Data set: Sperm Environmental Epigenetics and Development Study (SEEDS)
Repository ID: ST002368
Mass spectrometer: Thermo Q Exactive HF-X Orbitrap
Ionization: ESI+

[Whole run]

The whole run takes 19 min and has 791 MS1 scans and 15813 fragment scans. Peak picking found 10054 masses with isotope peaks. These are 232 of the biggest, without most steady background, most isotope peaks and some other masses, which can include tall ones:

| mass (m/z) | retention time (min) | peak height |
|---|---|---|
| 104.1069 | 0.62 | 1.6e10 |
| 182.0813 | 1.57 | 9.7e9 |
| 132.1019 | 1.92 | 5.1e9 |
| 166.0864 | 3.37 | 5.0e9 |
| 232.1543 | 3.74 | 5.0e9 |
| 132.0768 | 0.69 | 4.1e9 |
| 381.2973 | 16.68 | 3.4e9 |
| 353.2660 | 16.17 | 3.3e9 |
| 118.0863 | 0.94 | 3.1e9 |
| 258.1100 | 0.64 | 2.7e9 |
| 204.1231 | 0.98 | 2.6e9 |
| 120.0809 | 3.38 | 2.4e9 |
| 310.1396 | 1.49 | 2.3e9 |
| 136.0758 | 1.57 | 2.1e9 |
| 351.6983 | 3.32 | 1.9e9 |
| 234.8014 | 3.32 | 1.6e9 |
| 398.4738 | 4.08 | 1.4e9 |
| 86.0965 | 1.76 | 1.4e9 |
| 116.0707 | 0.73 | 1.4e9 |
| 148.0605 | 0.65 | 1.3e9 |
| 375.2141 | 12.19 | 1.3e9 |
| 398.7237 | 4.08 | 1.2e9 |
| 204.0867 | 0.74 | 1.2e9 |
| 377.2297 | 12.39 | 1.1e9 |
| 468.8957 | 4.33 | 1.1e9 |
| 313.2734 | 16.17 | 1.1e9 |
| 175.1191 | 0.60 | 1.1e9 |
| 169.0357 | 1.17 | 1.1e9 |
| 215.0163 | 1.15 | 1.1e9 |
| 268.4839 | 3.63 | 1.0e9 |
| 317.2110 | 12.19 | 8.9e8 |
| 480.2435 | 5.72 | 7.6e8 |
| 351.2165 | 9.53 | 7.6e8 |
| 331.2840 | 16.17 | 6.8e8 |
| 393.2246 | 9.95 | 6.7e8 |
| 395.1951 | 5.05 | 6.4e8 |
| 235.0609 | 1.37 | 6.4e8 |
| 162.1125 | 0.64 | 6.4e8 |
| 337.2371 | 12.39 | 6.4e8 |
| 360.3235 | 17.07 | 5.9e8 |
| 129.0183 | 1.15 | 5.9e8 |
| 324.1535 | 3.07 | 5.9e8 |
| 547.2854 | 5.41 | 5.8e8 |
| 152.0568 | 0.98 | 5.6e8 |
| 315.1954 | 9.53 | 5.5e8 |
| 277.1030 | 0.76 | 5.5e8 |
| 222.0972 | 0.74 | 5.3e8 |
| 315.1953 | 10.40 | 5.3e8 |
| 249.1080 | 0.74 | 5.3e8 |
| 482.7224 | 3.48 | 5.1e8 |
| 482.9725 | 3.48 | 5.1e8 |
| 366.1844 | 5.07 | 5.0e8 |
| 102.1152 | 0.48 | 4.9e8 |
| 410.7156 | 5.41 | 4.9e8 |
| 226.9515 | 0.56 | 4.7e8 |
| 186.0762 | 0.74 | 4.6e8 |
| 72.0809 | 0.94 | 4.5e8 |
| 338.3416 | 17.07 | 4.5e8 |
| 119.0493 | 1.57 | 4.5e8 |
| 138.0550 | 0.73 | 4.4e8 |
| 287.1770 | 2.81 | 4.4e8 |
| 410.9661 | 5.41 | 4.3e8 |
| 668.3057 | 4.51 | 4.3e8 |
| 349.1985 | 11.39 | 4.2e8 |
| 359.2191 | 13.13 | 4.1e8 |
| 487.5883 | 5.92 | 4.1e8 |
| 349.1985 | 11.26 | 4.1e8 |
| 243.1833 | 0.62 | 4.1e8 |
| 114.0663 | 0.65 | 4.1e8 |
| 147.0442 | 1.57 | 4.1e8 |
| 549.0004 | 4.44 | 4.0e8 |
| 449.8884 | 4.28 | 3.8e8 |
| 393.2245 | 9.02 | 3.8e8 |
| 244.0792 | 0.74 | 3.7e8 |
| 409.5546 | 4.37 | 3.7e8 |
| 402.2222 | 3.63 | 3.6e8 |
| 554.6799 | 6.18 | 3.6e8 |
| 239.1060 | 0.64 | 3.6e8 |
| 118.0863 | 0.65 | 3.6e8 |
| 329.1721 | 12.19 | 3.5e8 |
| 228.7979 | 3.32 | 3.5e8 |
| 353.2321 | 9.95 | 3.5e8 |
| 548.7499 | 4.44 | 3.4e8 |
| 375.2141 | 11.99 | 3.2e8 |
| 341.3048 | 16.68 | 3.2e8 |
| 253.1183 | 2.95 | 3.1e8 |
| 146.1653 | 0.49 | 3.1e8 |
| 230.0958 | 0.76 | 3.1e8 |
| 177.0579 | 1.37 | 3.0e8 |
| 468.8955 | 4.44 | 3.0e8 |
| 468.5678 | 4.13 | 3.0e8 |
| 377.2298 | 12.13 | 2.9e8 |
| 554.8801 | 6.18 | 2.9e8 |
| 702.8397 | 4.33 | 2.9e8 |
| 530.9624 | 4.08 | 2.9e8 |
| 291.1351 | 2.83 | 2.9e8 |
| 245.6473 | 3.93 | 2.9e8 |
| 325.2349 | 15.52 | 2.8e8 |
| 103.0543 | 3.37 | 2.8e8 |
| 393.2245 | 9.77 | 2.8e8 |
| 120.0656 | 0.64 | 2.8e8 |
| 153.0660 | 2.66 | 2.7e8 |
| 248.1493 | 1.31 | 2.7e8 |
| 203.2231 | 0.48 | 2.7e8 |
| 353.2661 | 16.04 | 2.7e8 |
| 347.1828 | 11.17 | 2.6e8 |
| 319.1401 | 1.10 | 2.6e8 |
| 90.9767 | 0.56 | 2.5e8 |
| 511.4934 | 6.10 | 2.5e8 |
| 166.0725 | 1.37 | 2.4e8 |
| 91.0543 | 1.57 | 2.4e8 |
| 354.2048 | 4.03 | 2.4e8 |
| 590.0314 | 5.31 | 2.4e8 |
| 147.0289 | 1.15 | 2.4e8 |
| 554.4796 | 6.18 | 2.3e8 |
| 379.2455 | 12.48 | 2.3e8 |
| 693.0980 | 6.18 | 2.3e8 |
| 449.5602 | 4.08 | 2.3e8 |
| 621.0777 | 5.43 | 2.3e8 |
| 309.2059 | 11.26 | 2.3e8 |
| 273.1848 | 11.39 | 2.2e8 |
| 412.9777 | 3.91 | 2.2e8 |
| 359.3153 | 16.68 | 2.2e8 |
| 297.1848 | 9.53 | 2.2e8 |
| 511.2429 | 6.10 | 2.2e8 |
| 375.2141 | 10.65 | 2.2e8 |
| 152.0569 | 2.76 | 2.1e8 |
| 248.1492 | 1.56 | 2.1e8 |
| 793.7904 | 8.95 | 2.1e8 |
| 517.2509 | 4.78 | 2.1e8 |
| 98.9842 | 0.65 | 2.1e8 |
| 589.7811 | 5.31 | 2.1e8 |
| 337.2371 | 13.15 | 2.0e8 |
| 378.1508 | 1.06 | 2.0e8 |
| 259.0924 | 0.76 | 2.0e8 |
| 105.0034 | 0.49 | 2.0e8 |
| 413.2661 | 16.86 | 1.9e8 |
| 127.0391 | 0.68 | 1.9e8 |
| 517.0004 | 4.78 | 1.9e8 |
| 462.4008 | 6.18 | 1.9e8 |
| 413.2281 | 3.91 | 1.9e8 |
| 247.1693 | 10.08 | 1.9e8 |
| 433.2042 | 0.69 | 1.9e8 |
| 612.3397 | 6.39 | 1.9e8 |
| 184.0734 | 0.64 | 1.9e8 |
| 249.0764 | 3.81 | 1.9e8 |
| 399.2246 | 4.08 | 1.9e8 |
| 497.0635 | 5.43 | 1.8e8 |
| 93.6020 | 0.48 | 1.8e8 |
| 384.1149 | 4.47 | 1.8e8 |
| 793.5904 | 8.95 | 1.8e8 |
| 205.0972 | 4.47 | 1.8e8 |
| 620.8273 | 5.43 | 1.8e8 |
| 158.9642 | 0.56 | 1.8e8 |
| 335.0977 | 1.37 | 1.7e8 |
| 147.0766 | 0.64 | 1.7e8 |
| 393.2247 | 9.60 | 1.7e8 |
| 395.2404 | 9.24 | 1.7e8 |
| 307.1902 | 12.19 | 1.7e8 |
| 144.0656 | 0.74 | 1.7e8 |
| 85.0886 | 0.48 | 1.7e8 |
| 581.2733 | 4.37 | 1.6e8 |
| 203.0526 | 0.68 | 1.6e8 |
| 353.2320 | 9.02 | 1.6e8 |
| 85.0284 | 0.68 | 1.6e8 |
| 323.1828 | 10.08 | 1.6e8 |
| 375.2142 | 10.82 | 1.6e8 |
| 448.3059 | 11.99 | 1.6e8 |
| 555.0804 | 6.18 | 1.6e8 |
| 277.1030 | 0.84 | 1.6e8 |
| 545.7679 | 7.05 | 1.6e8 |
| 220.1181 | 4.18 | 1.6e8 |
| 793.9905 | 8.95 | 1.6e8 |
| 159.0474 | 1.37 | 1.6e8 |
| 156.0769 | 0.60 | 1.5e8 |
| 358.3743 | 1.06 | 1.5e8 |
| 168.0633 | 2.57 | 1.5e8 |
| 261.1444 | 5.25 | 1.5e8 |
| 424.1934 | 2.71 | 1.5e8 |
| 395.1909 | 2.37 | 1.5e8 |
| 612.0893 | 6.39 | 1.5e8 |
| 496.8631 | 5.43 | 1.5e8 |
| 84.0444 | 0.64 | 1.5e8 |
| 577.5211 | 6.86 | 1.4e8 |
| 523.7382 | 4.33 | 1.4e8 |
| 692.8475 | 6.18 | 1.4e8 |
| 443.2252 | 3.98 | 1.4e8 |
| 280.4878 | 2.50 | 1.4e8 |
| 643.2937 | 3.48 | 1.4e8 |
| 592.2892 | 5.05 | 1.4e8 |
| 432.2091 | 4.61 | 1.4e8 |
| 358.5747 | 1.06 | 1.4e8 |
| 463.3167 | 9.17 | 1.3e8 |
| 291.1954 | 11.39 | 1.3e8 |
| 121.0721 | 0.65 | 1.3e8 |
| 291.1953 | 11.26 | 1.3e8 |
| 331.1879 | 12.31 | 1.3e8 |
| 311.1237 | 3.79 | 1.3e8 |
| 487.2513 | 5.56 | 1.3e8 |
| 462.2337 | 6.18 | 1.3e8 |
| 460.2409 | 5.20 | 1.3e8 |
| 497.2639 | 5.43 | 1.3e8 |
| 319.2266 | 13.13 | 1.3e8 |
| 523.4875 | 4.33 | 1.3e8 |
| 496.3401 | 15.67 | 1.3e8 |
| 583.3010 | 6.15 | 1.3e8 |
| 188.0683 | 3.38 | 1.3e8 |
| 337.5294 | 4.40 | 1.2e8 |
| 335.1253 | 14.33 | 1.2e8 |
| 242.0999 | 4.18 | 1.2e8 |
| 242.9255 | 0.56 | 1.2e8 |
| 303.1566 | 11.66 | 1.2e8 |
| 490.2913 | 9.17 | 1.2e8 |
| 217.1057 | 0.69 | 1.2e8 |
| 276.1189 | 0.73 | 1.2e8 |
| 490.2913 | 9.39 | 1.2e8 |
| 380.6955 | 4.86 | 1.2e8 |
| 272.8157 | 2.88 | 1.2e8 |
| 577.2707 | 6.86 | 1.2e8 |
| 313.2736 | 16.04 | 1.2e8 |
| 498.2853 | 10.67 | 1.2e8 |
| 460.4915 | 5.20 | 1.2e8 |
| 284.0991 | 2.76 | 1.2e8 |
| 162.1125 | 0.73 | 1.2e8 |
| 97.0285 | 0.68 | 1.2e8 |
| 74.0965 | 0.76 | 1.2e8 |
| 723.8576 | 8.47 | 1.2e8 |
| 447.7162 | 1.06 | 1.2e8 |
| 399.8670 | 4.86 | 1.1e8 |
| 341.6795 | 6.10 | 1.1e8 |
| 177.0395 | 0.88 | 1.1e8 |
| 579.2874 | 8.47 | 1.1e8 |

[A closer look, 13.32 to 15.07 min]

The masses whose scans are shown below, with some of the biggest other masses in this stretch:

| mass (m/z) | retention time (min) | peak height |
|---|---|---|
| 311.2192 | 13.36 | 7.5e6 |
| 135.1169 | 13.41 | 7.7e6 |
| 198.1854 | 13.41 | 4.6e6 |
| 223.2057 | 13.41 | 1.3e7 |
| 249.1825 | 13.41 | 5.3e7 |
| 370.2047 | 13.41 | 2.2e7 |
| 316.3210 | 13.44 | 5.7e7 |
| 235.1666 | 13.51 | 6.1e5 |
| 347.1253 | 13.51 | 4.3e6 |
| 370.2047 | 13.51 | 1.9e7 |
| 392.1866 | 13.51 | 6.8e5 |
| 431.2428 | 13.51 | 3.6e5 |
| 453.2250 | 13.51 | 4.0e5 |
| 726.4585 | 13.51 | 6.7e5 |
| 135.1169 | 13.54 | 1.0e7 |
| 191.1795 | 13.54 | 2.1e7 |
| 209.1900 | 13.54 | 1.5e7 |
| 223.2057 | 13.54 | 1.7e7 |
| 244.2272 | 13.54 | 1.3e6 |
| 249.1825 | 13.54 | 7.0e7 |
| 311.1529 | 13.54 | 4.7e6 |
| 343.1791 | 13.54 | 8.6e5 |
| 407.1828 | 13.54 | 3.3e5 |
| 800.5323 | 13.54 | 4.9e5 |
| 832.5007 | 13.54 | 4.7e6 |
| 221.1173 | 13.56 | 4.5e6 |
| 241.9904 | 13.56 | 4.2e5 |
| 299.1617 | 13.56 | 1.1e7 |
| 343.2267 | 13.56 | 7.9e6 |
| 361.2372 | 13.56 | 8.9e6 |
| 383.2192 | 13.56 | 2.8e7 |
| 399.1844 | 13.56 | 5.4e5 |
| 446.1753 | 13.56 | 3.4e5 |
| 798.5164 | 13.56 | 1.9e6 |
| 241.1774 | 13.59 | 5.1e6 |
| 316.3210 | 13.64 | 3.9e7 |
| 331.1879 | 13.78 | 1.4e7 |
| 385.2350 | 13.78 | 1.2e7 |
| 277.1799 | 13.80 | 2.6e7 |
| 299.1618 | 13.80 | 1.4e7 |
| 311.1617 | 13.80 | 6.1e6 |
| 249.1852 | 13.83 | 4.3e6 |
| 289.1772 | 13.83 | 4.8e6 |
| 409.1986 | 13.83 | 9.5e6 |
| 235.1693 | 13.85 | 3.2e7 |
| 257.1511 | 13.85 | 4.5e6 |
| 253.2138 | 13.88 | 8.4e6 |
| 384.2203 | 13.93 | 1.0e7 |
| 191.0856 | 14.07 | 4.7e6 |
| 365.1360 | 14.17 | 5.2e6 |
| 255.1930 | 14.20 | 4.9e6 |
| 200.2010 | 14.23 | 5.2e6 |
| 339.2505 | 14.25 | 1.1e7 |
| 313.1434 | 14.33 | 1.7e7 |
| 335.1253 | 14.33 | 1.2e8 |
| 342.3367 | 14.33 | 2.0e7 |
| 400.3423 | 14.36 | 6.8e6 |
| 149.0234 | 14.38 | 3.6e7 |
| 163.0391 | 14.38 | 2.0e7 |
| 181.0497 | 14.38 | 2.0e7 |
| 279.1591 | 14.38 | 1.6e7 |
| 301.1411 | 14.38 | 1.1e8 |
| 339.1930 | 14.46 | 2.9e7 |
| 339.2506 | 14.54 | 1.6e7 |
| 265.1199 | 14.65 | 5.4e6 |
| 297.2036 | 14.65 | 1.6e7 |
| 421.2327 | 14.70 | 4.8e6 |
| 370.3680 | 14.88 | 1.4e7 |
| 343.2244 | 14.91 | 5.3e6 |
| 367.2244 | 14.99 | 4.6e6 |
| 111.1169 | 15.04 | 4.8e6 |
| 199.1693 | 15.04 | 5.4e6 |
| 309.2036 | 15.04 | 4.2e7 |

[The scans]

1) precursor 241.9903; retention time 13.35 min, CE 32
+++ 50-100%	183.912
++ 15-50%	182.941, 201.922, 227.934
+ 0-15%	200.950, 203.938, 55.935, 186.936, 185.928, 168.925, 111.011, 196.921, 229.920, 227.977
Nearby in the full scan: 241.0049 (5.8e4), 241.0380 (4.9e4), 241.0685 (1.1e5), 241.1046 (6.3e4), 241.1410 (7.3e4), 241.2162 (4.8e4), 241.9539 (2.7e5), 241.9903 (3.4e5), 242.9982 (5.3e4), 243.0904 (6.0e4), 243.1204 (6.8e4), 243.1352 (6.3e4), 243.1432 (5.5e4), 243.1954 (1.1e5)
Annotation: Reads as inorganic or metal-containing ion.

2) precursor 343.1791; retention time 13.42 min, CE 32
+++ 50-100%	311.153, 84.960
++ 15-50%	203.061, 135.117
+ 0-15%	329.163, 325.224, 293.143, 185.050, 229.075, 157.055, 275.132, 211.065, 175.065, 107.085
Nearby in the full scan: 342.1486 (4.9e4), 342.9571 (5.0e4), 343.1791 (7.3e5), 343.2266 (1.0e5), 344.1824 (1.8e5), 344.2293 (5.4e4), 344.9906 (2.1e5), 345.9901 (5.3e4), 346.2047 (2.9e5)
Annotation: Losses from the precursor: CH4O to 311.153. Fragments with one fitting formula: 135.117 C10H15+, 107.085 C8H11+. Formula: undetermined. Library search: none.

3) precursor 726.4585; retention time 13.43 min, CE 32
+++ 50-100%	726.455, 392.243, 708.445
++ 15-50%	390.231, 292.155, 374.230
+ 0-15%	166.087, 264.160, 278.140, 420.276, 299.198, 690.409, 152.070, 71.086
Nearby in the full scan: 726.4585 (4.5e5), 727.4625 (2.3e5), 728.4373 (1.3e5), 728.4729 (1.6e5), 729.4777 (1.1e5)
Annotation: Ion formula probably C42H64NO9+. This scan alone may not settle the call.
Peak assignments:
- 71.086: C5H11+
- 152.070: C8H10NO2+
- 166.087: C9H12NO2+
- 264.160: C15H22NO3+
- 292.155: C16H22NO4+
- 392.243: C22H34NO5+
- 420.276: C24H38NO5+
- 708.445: C42H62NO8+ (loss of H2O)
- 726.455: C42H64NO9+ (precursor)

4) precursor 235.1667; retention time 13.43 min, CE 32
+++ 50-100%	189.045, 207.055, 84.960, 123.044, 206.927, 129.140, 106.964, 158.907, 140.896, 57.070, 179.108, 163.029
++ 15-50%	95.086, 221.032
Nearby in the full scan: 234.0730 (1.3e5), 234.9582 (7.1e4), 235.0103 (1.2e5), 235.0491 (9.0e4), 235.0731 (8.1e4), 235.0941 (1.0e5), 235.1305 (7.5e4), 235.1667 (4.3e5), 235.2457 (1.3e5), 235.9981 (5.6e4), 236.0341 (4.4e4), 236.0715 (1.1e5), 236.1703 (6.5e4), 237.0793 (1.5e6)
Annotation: Fragments with one fitting formula: 95.086 C7H11+, 57.070 C4H9+. Formula: undetermined. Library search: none. The spectrum may be mixed.

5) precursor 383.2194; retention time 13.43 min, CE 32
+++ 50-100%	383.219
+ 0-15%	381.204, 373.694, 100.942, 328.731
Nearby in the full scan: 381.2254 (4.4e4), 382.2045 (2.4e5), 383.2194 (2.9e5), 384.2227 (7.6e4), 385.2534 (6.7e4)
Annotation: Ion formula probably C22H32NaO4+.

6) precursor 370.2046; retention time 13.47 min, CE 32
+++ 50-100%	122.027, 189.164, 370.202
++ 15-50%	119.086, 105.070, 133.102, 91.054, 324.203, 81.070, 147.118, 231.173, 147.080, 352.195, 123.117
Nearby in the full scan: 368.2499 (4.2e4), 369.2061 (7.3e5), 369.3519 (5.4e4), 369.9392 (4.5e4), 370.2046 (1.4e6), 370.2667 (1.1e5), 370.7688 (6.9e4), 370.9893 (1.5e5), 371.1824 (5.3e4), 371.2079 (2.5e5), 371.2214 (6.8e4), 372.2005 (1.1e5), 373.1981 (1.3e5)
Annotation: Losses from the precursor: H2O to 352.195. Candidate ion formulas, none certain: C19H32NO4S+ 0.84. The first would be C19H31NO4S as [M+H]+. Under C19H32NO4S+: fragment formulas: 352.195 C19H30NO3S+, 189.164 C14H21+, 147.118 C11H15+, 147.080 C10H11O+, 133.102 C10H13+, 123.117 C9H15+, 122.027 C3H8NO2S+, 119.086 C9H11+, 105.070 C8H9+, 91.054 C7H7+, 81.070 C6H9+. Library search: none. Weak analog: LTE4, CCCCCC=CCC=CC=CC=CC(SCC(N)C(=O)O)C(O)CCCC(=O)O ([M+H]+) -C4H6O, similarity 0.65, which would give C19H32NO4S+.

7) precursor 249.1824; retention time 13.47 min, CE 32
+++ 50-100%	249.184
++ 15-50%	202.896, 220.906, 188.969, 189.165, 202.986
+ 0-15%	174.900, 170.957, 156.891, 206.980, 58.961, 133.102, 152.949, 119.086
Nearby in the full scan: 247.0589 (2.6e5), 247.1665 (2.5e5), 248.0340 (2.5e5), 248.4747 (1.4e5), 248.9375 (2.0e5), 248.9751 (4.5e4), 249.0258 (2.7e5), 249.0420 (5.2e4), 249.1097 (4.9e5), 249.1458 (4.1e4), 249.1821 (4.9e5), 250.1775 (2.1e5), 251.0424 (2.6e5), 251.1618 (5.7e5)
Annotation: Reads as inorganic or metal-containing ion. The spectrum may be mixed.

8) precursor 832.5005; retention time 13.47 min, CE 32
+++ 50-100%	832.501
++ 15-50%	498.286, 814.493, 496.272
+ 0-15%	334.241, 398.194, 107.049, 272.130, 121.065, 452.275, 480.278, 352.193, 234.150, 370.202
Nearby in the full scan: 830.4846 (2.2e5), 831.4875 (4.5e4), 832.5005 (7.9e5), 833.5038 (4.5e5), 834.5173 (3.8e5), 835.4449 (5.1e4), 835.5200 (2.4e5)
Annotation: Fragments with one fitting formula: 121.065 C8H9O+, 107.049 C7H7O+. Formula: undetermined. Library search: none.

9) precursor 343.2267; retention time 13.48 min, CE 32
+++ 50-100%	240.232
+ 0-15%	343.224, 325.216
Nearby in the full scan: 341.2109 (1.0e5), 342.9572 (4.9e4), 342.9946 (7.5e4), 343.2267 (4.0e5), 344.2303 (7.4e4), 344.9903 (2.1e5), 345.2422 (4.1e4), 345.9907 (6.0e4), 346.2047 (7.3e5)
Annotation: Ion formula C22H31O3+; adduct and structure open. This scan alone may not settle the call. Some main peaks are unassigned, so the spectrum may be mixed.

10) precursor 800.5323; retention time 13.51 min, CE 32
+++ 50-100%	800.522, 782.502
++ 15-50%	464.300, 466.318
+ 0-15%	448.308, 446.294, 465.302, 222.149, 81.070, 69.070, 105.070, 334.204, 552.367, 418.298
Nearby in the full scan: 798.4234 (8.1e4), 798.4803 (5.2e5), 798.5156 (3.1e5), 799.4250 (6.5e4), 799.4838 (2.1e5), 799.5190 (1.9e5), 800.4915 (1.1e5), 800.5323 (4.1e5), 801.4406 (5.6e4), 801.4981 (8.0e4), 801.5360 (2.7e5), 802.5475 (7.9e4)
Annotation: Fragments with one fitting formula: 105.070 C8H9+, 81.070 C6H9+, 69.070 C5H9+. Formula: undetermined. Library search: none.

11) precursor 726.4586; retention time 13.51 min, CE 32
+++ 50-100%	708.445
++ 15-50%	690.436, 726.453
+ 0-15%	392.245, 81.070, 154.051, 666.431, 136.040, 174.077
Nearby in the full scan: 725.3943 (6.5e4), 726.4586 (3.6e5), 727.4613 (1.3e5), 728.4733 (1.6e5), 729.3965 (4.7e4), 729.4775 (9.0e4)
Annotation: Ion formula probably C42H64NO9+.
Peak assignments:
- 81.070: C6H9+
- 136.040: C7H6NO2+
- 174.077: C7H12NO4+
- 392.245: C22H34NO5+
- 690.436: C42H60NO7+ (loss of 2 H2O)
- 708.445: C42H62NO8+ (loss of H2O)
- 726.453: C42H64NO9+ (precursor)

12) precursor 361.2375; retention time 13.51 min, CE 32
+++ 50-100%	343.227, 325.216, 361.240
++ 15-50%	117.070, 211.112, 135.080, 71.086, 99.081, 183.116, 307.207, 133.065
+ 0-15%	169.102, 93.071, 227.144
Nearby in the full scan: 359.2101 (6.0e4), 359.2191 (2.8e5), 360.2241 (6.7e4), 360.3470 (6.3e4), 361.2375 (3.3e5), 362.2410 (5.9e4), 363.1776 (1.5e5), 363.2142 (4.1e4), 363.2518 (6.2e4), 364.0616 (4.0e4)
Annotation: Ion formula C22H33O4+; adduct and structure open.
Peak assignments:
- 71.086: C5H11+
- 93.071: C7H9+
- 99.081: C6H11O+
- 117.070: C9H9+
- 133.065: C9H9O+
- 135.080: C9H11O+
- 169.102: C13H13+ (loss of C9H20O4)
- 227.144: C16H19O+ (loss of C6H14O3)
- 307.207: C22H27O+ (loss of 3 H2O)
- 325.216: C22H29O2+ (loss of 2 H2O)
- 343.227: C22H31O3+ (loss of H2O)
- 361.240: C22H33O4+ (precursor)

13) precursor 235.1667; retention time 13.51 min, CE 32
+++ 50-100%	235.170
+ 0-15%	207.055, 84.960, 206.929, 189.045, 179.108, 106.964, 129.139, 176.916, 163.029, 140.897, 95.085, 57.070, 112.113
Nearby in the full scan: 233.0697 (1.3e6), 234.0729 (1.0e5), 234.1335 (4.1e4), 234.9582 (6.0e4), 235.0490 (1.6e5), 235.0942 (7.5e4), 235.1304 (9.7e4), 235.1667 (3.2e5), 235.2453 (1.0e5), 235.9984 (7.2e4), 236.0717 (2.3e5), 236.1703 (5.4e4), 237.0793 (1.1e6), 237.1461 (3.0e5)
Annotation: Fragments with one fitting formula: 129.139 C7H17N2+, 95.085 C7H11+, 57.070 C4H9+. Formula: undetermined. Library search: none. The spectrum may be mixed.

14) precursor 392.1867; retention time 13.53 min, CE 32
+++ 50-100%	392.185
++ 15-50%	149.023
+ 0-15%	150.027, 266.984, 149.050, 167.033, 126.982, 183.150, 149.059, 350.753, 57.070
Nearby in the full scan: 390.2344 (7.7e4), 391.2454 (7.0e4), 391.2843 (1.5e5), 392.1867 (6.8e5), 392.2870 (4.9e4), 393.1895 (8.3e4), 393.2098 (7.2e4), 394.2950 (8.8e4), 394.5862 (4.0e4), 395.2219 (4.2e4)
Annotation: Likely formula C19H31NO4S ([M+Na]+, ion C19H31NNaO4S+). Likely class: Carboxylic acids and derivatives. This ion alone may not settle the call.
Peak assignments:
- 57.070: C4H9+
- 126.982: C3H4NaO2S+
- 149.023: C8H5O3+
- 149.059: C9H9O2+
- 392.185: C19H31NNaO4S+ (precursor)

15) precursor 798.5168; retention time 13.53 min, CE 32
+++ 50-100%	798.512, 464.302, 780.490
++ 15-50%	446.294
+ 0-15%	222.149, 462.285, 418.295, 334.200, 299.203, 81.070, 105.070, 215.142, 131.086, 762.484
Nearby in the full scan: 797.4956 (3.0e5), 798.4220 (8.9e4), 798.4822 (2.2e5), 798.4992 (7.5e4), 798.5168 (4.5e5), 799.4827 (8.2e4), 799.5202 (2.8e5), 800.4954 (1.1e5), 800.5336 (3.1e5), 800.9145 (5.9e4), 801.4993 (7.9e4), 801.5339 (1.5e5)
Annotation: Fragments with one fitting formula: 131.086 C10H11+, 105.070 C8H9+, 81.070 C6H9+. Formula: undetermined. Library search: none.

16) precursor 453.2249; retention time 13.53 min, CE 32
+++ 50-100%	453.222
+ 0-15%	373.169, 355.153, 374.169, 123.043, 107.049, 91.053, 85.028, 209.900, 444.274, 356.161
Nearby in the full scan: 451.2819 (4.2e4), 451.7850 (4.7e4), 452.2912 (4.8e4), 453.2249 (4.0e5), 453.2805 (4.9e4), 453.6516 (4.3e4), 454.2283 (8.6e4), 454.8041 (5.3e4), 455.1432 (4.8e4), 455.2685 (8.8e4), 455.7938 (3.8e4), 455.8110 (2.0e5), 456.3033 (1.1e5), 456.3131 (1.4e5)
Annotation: Fragments with one fitting formula: 107.049 C7H7O+, 85.028 C4H5O2+. Formula: undetermined. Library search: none.

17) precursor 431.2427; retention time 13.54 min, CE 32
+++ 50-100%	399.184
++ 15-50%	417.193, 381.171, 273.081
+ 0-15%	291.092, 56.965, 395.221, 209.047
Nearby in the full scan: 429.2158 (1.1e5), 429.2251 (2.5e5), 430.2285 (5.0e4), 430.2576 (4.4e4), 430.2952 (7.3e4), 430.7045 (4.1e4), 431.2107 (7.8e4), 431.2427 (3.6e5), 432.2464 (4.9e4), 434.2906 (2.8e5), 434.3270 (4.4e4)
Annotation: Ion formula probably C25H35O6+. This ion alone may not settle the call. Some main peaks are unassigned, so the spectrum may be mixed.

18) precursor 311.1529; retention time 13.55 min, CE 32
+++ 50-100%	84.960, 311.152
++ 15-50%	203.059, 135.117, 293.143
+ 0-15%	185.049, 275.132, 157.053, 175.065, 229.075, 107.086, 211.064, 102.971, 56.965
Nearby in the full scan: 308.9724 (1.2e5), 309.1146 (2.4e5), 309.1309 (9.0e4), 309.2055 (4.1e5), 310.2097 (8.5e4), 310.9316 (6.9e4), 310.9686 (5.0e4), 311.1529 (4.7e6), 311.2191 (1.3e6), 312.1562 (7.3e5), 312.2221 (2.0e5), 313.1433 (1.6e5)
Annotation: Losses from the precursor: H2O to 293.143, 2 H2O to 275.132. Fragments with one fitting formula: 135.117 C10H15+, 107.086 C8H11+. Formula: undetermined. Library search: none.

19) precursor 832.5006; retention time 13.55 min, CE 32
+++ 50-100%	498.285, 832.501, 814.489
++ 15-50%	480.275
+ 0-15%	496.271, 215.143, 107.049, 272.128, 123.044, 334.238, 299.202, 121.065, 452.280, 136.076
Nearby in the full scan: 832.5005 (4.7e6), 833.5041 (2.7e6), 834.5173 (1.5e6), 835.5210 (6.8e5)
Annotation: Losses from the precursor: H2O to 814.489. Fragments with one fitting formula: 136.076 C8H10NO+, 123.044 C7H7O2+, 121.065 C8H9O+, 107.049 C7H7O+. Formula: undetermined. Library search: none.

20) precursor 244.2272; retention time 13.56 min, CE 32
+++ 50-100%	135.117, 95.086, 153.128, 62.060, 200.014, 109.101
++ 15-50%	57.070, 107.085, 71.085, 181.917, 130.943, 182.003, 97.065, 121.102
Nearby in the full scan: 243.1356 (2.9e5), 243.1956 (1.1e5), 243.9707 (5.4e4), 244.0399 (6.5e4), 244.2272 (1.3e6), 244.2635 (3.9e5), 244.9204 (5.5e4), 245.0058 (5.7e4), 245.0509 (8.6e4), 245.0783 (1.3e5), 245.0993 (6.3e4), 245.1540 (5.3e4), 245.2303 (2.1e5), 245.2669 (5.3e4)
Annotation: N-acylethanolamine; NAE 12:0; C14H29NO2; [M+H]+.
Peak assignments:
- 57.070: C4H9+ (loss of C10H21NO2)
- 62.060: C2H8NO+ (loss of C12H22O)
- 71.085: C5H11+ (loss of C9H19NO2)
- 95.086: C7H11+
- 97.065: C6H9O+
- 107.085: C8H11+
- 109.101: C8H13+
- 121.102: C9H13+

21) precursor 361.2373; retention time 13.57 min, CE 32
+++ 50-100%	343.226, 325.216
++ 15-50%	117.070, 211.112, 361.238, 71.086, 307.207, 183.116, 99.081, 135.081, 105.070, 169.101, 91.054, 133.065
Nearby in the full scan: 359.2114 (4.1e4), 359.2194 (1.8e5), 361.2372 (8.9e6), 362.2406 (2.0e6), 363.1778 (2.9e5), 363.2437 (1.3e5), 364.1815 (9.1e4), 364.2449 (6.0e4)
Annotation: Ion formula C22H33O4+; adduct and structure open.
Peak assignments:
- 71.086: C5H11+
- 91.054: C7H7+
- 99.081: C6H11O+
- 105.070: C8H9+
- 117.070: C9H9+
- 133.065: C9H9O+
- 135.081: C9H11O+
- 169.101: C13H13+ (loss of C9H20O4)
- 183.116: C14H15+ (loss of C8H18O4)
- 307.207: C22H27O+ (loss of 3 H2O)
- 325.216: C22H29O2+ (loss of 2 H2O)
- 343.226: C22H31O3+ (loss of H2O)
- 361.238: C22H33O4+ (precursor)

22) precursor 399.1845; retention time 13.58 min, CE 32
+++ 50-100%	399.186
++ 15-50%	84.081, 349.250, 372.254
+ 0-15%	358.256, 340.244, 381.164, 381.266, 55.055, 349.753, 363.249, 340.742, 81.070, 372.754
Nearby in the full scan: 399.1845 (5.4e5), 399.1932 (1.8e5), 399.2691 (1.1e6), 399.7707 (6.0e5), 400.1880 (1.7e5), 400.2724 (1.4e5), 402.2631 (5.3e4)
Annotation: Fragments with one fitting formula: 84.081 C5H10N+, 81.070 C6H9+, 55.055 C4H7+. Formula: undetermined. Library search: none. The spectrum may be mixed.

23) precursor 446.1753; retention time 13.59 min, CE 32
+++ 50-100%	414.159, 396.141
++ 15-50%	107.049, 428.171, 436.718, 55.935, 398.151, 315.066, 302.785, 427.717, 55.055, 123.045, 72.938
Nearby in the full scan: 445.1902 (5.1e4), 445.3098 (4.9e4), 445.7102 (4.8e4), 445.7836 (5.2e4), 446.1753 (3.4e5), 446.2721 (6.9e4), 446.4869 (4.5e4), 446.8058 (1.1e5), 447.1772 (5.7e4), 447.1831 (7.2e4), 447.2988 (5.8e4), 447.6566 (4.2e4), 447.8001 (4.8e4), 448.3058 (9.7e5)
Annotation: Fragments with one fitting formula: 123.045 C7H7O2+, 55.055 C4H7+. Formula: undetermined. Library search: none.

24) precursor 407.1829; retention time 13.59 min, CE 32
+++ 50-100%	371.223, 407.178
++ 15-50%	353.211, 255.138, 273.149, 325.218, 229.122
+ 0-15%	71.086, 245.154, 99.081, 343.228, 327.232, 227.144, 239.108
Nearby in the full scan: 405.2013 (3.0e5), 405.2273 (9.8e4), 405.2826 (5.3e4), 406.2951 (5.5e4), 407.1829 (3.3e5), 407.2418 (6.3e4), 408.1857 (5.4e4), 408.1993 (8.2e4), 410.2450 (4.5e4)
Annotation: Fragments with one fitting formula: 99.081 C6H11O+, 71.086 C5H11+. Formula: undetermined. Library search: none.

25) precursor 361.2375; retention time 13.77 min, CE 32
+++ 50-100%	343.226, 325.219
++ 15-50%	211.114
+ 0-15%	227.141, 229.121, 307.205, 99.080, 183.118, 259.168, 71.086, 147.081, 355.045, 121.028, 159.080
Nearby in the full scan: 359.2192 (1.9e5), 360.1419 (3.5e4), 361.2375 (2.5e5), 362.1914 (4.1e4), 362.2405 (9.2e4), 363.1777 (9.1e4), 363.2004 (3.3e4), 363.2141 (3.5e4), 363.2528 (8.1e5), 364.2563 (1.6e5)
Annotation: Losses from the precursor: H2O to 343.226, 3 H2O to 307.205. Fragments with one fitting formula: 99.080 C6H11O+, 71.086 C5H11+. Formula: undetermined. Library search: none.

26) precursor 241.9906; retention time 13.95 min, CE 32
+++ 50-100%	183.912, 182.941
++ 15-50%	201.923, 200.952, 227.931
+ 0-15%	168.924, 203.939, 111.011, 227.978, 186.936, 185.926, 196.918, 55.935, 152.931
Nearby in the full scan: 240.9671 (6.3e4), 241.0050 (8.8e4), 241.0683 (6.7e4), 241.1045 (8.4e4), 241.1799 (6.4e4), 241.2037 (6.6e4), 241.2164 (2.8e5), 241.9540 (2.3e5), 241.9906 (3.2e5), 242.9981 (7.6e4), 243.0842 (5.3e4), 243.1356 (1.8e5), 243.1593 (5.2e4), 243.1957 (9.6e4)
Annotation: Reads as inorganic or metal-containing ion.

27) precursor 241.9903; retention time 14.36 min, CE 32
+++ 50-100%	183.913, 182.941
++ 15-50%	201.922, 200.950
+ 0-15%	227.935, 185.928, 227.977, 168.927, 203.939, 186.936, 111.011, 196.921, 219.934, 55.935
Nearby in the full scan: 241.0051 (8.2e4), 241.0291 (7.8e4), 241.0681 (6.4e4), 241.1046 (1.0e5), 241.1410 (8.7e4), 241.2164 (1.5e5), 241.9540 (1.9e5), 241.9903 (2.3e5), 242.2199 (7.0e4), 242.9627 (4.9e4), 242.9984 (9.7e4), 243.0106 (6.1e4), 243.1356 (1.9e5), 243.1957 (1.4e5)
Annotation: Reads as inorganic or metal-containing ion. The spectrum may be mixed.

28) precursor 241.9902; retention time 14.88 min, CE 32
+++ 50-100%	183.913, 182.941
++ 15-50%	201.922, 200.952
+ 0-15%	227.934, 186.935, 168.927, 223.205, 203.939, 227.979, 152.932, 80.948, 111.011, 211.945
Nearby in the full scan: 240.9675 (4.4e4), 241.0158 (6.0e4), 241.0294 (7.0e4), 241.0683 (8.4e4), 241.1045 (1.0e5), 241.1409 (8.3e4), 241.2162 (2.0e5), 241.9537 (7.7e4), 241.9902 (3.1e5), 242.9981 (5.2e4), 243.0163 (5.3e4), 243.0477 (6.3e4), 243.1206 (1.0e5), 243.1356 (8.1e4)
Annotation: Reads as inorganic or metal-containing ion.

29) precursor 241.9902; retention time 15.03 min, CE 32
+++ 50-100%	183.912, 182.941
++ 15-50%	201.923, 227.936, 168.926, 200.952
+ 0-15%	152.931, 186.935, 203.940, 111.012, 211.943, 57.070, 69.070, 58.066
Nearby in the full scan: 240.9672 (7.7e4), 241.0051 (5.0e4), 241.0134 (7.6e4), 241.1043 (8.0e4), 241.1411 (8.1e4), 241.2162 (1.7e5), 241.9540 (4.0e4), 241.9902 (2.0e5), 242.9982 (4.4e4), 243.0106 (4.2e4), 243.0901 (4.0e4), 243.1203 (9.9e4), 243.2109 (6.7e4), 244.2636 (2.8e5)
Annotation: Reads as inorganic or metal-containing ion.

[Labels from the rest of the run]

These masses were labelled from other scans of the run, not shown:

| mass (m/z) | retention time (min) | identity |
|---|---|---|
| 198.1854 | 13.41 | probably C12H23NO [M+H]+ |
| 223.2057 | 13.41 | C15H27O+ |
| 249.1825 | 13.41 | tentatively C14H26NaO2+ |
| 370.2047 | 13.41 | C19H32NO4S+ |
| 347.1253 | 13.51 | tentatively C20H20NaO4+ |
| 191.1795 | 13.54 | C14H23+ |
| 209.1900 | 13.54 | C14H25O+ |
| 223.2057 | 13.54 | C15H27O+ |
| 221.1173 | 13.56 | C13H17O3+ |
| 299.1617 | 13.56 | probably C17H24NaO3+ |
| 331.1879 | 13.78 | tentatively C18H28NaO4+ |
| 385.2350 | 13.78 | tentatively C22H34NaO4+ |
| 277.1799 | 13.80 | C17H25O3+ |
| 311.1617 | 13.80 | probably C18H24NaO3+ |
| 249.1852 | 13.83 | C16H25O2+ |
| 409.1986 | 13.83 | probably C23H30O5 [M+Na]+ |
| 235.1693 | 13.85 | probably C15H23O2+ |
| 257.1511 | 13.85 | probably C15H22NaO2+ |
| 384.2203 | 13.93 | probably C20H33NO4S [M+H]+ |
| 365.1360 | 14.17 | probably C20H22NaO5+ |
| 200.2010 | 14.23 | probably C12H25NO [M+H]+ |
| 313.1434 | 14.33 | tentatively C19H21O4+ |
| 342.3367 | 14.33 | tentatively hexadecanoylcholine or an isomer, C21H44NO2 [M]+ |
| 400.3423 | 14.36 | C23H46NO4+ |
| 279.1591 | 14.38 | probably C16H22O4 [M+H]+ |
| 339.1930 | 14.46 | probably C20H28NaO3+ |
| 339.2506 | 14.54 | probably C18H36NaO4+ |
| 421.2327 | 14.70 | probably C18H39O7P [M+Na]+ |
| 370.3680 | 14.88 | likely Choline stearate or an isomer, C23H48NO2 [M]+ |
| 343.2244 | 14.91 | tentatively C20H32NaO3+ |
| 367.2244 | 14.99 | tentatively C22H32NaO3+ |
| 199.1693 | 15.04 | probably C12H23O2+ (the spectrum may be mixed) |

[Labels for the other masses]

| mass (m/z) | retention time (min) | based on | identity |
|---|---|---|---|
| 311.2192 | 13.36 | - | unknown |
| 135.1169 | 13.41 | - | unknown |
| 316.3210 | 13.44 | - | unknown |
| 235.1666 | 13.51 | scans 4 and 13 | unknown |
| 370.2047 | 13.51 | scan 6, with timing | probably [M+H]+ of the molecule that gives 392.1866 (C19H31NO4S) |
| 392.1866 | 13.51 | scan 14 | probably C19H31NO4S [M+Na]+ |
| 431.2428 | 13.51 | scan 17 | tentatively C25H35O6+ (the spectrum may be mixed) |
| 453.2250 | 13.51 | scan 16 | unknown |
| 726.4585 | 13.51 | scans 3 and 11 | tentatively C42H64NO9+ |
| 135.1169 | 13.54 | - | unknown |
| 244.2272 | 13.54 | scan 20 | NAE 12:0, C14H29NO2 [M+H]+ |
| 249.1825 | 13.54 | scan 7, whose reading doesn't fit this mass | unknown |
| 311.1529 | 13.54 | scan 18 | unknown |
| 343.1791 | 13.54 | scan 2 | unknown |
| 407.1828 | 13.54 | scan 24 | unknown |
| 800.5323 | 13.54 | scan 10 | unknown |
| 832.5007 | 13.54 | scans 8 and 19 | unknown |
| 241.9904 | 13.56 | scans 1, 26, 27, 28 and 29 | probably an inorganic or metal-containing ion |
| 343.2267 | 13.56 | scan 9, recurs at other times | probably C22H31O3+ (the spectrum may be mixed) (perhaps background, or a peak's tail) |
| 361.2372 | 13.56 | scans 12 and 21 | C22H33O4+ |
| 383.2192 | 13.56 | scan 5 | tentatively C22H32NaO4+ |
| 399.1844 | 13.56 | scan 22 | unknown |
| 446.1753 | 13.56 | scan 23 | unknown |
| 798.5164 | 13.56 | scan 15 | unknown |
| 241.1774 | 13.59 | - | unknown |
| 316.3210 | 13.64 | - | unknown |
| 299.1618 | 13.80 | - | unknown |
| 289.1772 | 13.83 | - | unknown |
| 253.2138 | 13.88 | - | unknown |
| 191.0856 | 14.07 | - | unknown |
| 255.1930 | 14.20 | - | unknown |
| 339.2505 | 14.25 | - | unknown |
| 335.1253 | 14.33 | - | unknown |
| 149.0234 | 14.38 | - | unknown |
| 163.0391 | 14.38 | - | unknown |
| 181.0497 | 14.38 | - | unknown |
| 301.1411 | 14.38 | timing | probably [M+Na]+ of the molecule that gives 279.1591 (C16H22O4) |
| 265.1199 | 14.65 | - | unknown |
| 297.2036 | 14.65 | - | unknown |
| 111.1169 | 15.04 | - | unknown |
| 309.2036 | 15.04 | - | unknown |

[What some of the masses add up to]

- At 13.51 min, 2 masses probably come from one molecule, C19H31NO4S: 392.1866 [M+Na]+ and 370.2047 [M+H]+.
- At 14.38 min, 2 masses probably come from one molecule, C16H22O4: 279.1591 [M+H]+ and 301.1411 [M+Na]+.